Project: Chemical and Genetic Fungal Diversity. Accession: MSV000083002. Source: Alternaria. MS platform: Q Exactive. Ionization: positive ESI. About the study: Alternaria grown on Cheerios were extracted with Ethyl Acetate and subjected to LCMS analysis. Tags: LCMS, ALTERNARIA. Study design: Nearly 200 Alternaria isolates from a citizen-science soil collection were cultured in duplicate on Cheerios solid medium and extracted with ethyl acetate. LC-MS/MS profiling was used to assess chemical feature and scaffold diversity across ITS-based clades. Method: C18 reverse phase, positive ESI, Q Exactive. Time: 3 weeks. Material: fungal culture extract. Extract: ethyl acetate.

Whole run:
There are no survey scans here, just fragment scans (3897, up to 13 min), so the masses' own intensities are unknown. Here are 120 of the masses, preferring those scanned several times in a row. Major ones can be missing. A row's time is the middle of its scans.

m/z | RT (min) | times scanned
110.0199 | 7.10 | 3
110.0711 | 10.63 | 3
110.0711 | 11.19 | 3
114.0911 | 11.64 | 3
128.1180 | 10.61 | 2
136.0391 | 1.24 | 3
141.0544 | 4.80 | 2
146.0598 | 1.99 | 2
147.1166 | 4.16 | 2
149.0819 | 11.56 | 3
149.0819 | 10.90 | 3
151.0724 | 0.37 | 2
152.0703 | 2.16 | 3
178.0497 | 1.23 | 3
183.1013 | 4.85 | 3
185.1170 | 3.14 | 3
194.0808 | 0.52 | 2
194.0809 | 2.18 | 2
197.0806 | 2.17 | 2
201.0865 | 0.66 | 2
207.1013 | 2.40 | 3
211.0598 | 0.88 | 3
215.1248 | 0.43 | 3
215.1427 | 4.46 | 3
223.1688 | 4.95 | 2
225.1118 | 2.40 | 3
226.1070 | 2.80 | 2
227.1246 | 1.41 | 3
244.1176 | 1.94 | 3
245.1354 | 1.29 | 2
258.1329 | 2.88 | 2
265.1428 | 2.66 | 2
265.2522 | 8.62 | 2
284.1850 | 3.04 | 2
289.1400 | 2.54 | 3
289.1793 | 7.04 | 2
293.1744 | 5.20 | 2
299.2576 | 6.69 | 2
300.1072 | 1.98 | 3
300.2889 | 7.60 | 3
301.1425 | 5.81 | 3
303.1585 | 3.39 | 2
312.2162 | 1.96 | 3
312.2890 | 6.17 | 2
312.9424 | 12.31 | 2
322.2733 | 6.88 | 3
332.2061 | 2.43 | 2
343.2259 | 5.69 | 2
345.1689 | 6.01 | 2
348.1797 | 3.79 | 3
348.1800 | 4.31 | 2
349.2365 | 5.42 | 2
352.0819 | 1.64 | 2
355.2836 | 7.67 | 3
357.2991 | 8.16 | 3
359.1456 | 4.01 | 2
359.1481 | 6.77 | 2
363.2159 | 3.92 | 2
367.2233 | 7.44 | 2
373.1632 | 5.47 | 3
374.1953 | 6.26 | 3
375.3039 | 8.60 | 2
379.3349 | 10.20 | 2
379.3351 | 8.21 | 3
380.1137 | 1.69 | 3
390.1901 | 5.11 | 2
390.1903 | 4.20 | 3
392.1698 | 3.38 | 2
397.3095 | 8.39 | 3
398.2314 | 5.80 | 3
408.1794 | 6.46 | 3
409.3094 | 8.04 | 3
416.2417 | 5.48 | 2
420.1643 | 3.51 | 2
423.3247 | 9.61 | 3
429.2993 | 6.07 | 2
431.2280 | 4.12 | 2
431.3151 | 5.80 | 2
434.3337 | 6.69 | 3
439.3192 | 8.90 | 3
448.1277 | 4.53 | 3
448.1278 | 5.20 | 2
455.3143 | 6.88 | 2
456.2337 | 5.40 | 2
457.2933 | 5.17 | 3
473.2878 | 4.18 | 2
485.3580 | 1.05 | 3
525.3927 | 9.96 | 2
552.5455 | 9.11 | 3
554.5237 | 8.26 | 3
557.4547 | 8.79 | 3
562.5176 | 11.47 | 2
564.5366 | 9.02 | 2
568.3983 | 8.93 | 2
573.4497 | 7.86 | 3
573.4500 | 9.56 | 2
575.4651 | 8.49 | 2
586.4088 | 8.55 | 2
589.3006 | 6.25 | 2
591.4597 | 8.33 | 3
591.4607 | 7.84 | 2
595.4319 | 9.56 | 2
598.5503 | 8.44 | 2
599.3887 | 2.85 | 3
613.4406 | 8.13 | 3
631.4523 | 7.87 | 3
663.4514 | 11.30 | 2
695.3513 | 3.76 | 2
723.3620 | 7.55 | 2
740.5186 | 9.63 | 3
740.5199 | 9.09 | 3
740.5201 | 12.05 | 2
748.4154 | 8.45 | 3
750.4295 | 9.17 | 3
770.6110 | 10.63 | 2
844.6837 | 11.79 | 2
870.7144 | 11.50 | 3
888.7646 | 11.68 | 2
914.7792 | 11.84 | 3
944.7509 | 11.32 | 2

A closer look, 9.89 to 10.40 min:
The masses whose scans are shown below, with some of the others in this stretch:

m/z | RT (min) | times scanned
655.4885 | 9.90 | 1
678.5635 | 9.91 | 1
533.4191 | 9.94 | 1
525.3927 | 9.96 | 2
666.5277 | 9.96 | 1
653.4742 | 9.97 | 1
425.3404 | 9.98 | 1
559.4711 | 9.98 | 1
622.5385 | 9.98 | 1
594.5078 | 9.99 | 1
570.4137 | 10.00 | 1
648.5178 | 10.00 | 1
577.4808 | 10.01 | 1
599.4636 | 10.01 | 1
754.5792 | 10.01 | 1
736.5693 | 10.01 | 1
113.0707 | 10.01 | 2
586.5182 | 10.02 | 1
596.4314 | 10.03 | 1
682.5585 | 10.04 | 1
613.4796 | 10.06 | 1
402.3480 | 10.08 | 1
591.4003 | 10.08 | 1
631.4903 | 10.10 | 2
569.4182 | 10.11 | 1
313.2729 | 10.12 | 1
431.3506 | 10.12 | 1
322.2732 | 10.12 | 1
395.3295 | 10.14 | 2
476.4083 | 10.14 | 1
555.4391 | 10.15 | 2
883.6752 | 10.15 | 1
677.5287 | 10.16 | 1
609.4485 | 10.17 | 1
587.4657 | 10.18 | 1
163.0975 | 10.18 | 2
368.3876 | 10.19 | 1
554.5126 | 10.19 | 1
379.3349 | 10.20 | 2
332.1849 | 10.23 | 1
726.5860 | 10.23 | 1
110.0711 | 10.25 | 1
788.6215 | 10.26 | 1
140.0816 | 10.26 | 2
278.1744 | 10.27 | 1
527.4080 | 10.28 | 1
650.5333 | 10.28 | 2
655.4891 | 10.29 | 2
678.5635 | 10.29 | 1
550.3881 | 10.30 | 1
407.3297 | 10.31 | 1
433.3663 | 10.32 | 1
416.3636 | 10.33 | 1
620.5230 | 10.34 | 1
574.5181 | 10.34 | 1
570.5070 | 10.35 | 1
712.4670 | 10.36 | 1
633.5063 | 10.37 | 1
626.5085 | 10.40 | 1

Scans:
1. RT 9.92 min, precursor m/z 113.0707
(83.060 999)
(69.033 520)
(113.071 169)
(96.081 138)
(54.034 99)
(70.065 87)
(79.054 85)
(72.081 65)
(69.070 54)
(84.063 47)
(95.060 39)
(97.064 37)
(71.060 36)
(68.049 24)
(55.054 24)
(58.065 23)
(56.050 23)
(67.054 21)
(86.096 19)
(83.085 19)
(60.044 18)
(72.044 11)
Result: Ion C5H9N2O+, likely [M+H]+ of C5H8N2O; structure open. Estimated probability 0.92.
Candidates for C5H8N2O [M+H]+, with the chance of each: 2H-pyrimidin-1-ylmethanol, OCN1C=CC=NC1, p=0.28 | something else, p=0.72

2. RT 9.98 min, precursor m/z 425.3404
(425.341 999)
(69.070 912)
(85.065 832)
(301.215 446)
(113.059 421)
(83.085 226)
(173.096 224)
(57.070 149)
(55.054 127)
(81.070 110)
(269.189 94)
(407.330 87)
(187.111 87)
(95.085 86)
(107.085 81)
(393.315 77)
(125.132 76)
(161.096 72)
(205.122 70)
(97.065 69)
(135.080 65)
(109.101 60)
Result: Ion C29H45O2+, likely [M+H]+ of C29H44O2; structure open. Estimated probability 0.81. Likely class: Steroids and steroid derivatives.

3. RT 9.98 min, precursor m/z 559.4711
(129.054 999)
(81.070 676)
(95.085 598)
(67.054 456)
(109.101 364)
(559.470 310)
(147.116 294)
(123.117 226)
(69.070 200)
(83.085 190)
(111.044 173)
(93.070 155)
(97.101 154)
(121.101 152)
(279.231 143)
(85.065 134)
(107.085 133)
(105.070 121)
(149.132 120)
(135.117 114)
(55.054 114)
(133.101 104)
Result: Tentative composition C36H63O4+. Estimated probability 0.82.

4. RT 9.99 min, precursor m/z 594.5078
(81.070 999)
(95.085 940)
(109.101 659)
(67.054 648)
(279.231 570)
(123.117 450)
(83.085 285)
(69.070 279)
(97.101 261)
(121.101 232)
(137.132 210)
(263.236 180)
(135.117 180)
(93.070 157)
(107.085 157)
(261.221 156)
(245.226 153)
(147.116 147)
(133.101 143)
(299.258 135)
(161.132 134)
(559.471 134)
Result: Fragments: 109.101 C8H13+, 95.085 C7H11+, 81.070 C6H9+. Ion C36H68NO5+, likely [M+NH4]+ of C36H64O5; structure open. Estimated probability 0.87.

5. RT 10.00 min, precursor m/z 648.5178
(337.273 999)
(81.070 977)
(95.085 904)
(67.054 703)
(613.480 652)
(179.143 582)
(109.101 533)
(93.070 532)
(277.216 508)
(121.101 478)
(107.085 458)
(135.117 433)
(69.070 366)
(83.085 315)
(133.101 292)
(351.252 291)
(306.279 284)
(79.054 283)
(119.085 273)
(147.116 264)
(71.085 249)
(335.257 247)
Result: Composition C39H70NO6+; not identified further. Estimated probability 0.96.

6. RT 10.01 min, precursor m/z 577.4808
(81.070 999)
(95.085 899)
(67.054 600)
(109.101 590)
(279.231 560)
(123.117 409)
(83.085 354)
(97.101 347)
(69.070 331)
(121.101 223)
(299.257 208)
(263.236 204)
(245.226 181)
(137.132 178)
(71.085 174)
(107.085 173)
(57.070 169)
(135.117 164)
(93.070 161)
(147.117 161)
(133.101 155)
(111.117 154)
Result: Appears at about the same time as scan 4, and together they fit one molecule, C36H64O5, as [M+NH4]+ there and [M+H]+ here. So this ion is probably C36H65O5+.

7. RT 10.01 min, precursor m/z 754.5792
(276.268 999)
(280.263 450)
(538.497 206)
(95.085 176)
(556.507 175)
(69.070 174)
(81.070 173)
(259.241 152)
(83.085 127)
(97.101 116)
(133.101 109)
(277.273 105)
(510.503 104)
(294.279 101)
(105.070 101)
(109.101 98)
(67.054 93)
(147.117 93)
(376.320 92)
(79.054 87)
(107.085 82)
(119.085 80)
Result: Fragments: 280.263 C18H34NO+, 276.268 C19H34N+. Ion C43H80NO9+, likely [M+H]+ of C43H79NO9; structure open. Estimated probability 0.91.

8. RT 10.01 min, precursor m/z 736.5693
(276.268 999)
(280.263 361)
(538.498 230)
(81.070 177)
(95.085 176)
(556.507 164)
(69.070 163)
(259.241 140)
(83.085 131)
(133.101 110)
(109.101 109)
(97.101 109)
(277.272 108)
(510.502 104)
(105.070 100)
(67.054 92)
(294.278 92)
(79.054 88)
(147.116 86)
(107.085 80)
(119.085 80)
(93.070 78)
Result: Comes out with scan 7, and together they fit one molecule, C43H79NO9, as [M+H]+ there and [M+H-H2O]+ here. So this ion is probably C43H78NO8+.

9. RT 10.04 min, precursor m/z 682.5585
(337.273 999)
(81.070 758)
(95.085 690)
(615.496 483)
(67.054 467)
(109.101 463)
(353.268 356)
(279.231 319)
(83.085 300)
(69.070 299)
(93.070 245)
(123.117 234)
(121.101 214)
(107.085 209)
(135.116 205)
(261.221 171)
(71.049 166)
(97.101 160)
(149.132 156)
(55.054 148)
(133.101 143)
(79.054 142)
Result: Ion C40H76NO7+, likely [M+NH4]+ of C40H72O7; structure open. Estimated probability 0.98.

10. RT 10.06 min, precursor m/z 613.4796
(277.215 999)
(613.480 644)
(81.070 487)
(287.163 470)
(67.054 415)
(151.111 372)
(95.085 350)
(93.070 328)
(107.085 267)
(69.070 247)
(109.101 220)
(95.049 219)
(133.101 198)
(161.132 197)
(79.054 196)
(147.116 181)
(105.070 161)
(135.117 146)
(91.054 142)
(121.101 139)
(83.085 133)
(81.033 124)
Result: Tentative composition C39H65O5+. Another ion of the same compound would help confirm this. Estimated probability 0.84.

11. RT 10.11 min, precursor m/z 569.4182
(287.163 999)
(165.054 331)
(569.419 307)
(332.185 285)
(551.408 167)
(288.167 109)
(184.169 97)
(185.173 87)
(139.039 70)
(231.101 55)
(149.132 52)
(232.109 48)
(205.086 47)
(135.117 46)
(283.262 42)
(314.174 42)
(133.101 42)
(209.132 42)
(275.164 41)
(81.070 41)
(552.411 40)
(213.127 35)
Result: Mass differences fit H2O to 551.408. Ion C36H57O5+, likely [M+H]+ of C36H56O5; structure open. Estimated probability 0.77.

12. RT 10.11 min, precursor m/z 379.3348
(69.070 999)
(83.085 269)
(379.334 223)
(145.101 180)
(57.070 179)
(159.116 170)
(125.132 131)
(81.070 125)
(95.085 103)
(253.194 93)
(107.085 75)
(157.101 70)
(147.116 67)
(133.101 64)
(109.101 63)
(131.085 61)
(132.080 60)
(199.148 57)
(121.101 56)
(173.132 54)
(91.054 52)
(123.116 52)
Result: Composition C28H43+; not identified further. Estimated probability 1.00. Likely class: Steroids and steroid derivatives.
Candidates, with the chance of each: Ergosterol, CC(C)C(C)C=CC(C)C1CCC2C3=CC=C4CC(O)CCC4(C)C3CCC21C as [M+H-H2O]+, p=0.26 | CC(C)C(C)C=CC(C)C1CCC2C3C(O)C=C4CC(O)CCC4(C)C3CCC12C as [M+H-2H2O]+, p=0.08 | CC1=C(C=CC2=CCCC3(C)C2CCC3C(C)C=CC(C)C(C)C)CC(O)CC1 as [M+H-H2O]+, p=0.04 | ergosta-7,22-diene-3beta,6beta-diol, CC(C)C(C)C=CC(C)C1CCC2C3=CC(O)C4CC(O)CCC4(C)C3CCC21C as [M+H-2H2O]+, p=0.03 | something else, p=0.59

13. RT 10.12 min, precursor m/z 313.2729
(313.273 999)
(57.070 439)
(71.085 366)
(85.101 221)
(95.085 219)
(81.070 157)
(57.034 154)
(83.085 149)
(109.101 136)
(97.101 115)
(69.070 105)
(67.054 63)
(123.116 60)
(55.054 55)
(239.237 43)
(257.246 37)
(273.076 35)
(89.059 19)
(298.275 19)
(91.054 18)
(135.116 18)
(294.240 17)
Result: Composition C19H37O3+; not identified further. Estimated probability 1.00.

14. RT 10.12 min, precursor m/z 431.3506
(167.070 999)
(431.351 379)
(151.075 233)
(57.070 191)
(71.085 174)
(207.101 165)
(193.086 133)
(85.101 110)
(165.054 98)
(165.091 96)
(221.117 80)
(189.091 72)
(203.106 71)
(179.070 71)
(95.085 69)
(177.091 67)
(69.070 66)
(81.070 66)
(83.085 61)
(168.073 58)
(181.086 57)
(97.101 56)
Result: Fragments: 167.070 C9H11O3+, 151.075 C9H11O2+, 57.070 C4H9+. Composition C28H47O3+; not identified further. Estimated probability 0.99. Likely class: Prenol lipids.

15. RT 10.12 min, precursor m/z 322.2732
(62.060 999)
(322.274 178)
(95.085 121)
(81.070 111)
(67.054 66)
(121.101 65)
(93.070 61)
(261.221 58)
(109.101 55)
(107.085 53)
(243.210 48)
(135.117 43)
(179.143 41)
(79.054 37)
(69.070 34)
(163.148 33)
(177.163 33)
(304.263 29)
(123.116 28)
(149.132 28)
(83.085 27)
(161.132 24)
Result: Composition C20H36NO2+; not identified further. Estimated probability 1.00. Likely class: Organonitrogen compounds.

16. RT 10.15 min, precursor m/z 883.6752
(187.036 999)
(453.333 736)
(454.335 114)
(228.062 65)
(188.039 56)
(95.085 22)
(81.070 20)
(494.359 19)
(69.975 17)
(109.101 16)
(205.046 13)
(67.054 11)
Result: Composition C56H92NaO6+; not identified further. Another ion of the same compound would help confirm this. Estimated probability 0.94.

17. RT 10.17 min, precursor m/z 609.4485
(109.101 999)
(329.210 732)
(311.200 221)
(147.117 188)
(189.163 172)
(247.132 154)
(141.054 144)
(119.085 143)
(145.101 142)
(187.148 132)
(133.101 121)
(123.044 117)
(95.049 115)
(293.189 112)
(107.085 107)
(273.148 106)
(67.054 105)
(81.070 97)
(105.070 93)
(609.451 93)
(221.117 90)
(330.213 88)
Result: Composition C37H62NaO5+; not identified further. Another ion of the same compound would help confirm this. Estimated probability 0.97.

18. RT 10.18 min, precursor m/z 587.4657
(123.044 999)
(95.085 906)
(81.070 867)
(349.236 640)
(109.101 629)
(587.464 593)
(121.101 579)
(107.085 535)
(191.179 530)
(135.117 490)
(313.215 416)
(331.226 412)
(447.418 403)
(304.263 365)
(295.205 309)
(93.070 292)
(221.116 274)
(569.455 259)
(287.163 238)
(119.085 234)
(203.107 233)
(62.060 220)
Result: Composition C37H63O5+; not identified further. Estimated probability 0.99. Likely class: Prenol lipids.

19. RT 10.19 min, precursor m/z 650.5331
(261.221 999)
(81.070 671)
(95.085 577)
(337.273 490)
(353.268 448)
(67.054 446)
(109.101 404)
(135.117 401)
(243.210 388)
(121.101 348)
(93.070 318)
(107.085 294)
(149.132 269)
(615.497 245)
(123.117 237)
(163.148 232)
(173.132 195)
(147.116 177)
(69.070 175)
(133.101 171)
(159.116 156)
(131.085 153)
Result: Composition C39H72NO6+; not identified further. Estimated probability 0.97.

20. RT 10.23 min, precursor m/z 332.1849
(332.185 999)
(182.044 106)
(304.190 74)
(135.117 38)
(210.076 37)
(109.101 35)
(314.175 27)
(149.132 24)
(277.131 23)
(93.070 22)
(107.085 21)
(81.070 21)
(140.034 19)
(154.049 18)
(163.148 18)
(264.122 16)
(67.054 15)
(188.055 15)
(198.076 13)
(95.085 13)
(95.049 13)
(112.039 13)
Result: Composition C19H26NO4+; not identified further. Estimated probability 1.00.

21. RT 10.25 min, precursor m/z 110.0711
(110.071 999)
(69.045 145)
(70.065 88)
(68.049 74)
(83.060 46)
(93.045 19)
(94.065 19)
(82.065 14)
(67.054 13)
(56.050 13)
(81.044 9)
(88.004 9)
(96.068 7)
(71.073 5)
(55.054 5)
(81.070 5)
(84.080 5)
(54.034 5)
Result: Fragments: 93.045 C5H5N2+, 83.060 C4H7N2+, 70.065 C4H8N+, 69.045 C3H5N2+, 68.049 C4H6N+, 56.050 C3H6N+. Composition C5H8N3+; not identified further. Estimated probability 1.00.

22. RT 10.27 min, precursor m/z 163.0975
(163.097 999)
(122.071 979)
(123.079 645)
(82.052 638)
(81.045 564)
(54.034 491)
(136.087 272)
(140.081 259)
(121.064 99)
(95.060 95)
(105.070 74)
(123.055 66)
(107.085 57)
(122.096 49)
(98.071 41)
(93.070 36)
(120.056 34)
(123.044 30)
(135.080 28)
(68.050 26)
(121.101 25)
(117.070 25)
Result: Peaks explained: 122.071 C6H8N3+, 81.045 C4H5N2+, 54.034 C3H4N+. Composition C8H11N4+; not identified further. Estimated probability 1.00.

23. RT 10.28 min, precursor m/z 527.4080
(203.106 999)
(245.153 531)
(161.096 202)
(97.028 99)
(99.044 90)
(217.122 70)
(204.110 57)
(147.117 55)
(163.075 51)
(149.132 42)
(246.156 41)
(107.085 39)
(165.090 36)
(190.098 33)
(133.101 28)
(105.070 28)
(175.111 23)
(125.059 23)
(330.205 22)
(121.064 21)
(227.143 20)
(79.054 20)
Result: Fragments: 245.153 C16H21O2+, 203.106 C13H15O2+, 161.096 C11H13O+. Composition C34H55O4+; not identified further. Estimated probability 0.93.

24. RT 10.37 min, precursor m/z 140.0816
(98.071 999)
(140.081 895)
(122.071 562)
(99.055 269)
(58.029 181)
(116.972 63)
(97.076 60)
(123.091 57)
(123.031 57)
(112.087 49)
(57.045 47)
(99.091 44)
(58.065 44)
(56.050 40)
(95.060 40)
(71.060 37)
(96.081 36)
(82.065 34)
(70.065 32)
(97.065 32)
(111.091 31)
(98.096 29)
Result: Ion C6H10N3O+, likely [M+H]+ of C6H9N3O; structure open. Estimated probability 0.85.

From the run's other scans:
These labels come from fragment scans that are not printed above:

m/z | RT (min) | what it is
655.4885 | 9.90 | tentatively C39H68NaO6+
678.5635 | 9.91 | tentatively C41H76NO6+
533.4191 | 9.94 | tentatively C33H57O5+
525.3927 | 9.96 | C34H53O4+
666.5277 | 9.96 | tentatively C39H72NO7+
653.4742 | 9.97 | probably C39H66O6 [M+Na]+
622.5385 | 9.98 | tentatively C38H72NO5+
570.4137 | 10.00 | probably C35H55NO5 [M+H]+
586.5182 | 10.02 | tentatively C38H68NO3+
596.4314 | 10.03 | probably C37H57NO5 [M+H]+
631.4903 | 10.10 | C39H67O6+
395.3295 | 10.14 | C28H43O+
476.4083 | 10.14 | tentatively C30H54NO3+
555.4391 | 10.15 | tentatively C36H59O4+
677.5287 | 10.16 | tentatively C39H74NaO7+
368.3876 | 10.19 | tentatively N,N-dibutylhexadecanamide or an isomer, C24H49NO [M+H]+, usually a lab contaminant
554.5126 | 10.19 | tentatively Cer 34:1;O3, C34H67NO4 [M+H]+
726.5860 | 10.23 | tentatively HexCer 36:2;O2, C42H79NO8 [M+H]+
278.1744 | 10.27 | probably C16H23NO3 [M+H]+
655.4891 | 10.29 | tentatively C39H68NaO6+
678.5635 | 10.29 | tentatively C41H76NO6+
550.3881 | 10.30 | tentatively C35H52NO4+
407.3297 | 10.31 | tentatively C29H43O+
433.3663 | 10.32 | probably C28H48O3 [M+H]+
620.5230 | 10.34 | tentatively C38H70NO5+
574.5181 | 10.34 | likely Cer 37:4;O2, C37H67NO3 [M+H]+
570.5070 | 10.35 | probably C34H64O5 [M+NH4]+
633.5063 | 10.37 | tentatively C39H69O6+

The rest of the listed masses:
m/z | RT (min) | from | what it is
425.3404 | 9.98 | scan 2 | probably C29H44O2 [M+H]+
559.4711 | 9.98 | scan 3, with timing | probably [M+H-H2O]+ of the molecule that gives 594.5078 (C36H64O5)
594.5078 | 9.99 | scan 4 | probably C36H64O5 [M+NH4]+
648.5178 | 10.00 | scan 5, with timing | probably [M+NH4]+ of the molecule that gives 653.4742 (C39H66O6)
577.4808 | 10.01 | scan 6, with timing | probably [M+H]+ of the molecule that gives 594.5078 (C36H64O5)
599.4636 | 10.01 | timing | probably [M+Na]+ of the molecule that gives 594.5078 (C36H64O5)
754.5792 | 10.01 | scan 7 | probably C43H79NO9 [M+H]+
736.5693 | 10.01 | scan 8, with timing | probably [M+H-H2O]+ of the molecule that gives 754.5792 (C43H79NO9)
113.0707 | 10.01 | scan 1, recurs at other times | probably C5H8N2O [M+H]+ (perhaps background, or a peak's tail)
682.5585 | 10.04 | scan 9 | probably C40H72O7 [M+NH4]+
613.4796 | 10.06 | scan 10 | tentatively C39H65O5+
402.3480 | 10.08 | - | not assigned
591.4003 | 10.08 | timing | probably [M+Na]+ of the molecule that gives 569.4182 (C36H56O5)
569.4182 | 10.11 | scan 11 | probably C36H56O5 [M+H]+
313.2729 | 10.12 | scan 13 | C19H37O3+
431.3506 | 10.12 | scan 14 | C28H47O3+
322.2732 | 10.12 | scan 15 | C20H36NO2+
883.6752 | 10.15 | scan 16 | probably C56H92NaO6+
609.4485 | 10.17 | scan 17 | probably C37H62NaO5+
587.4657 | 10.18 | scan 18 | C37H63O5+
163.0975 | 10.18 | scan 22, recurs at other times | C8H11N4+ (perhaps background, or a peak's tail)
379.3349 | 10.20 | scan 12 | C28H43+
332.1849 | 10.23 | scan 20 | C19H26NO4+
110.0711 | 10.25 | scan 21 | C5H8N3+
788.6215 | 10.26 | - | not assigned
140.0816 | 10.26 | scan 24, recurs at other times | probably C6H9N3O [M+H]+ (perhaps background, or a peak's tail)
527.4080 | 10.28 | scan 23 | C34H55O4+
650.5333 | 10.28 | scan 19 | C39H72NO6+
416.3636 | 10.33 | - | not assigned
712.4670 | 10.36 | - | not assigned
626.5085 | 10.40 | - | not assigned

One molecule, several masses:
- At 9.97 min, 2 masses probably come from one molecule, C39H66O6: 653.4742 [M+Na]+ and 648.5178 [M+NH4]+.
- At 9.99 min, 4 masses probably come from one molecule, C36H64O5: 594.5078 [M+NH4]+, 577.4808 [M+H]+, 599.4636 [M+Na]+ and 559.4711 [M+H-H2O]+.
- At 10.01 min, 2 masses probably come from one molecule, C43H79NO9: 754.5792 [M+H]+ and 736.5693 [M+H-H2O]+.
- At 10.11 min, 2 masses probably come from one molecule, C36H56O5: 569.4182 [M+H]+ and 591.4003 [M+Na]+.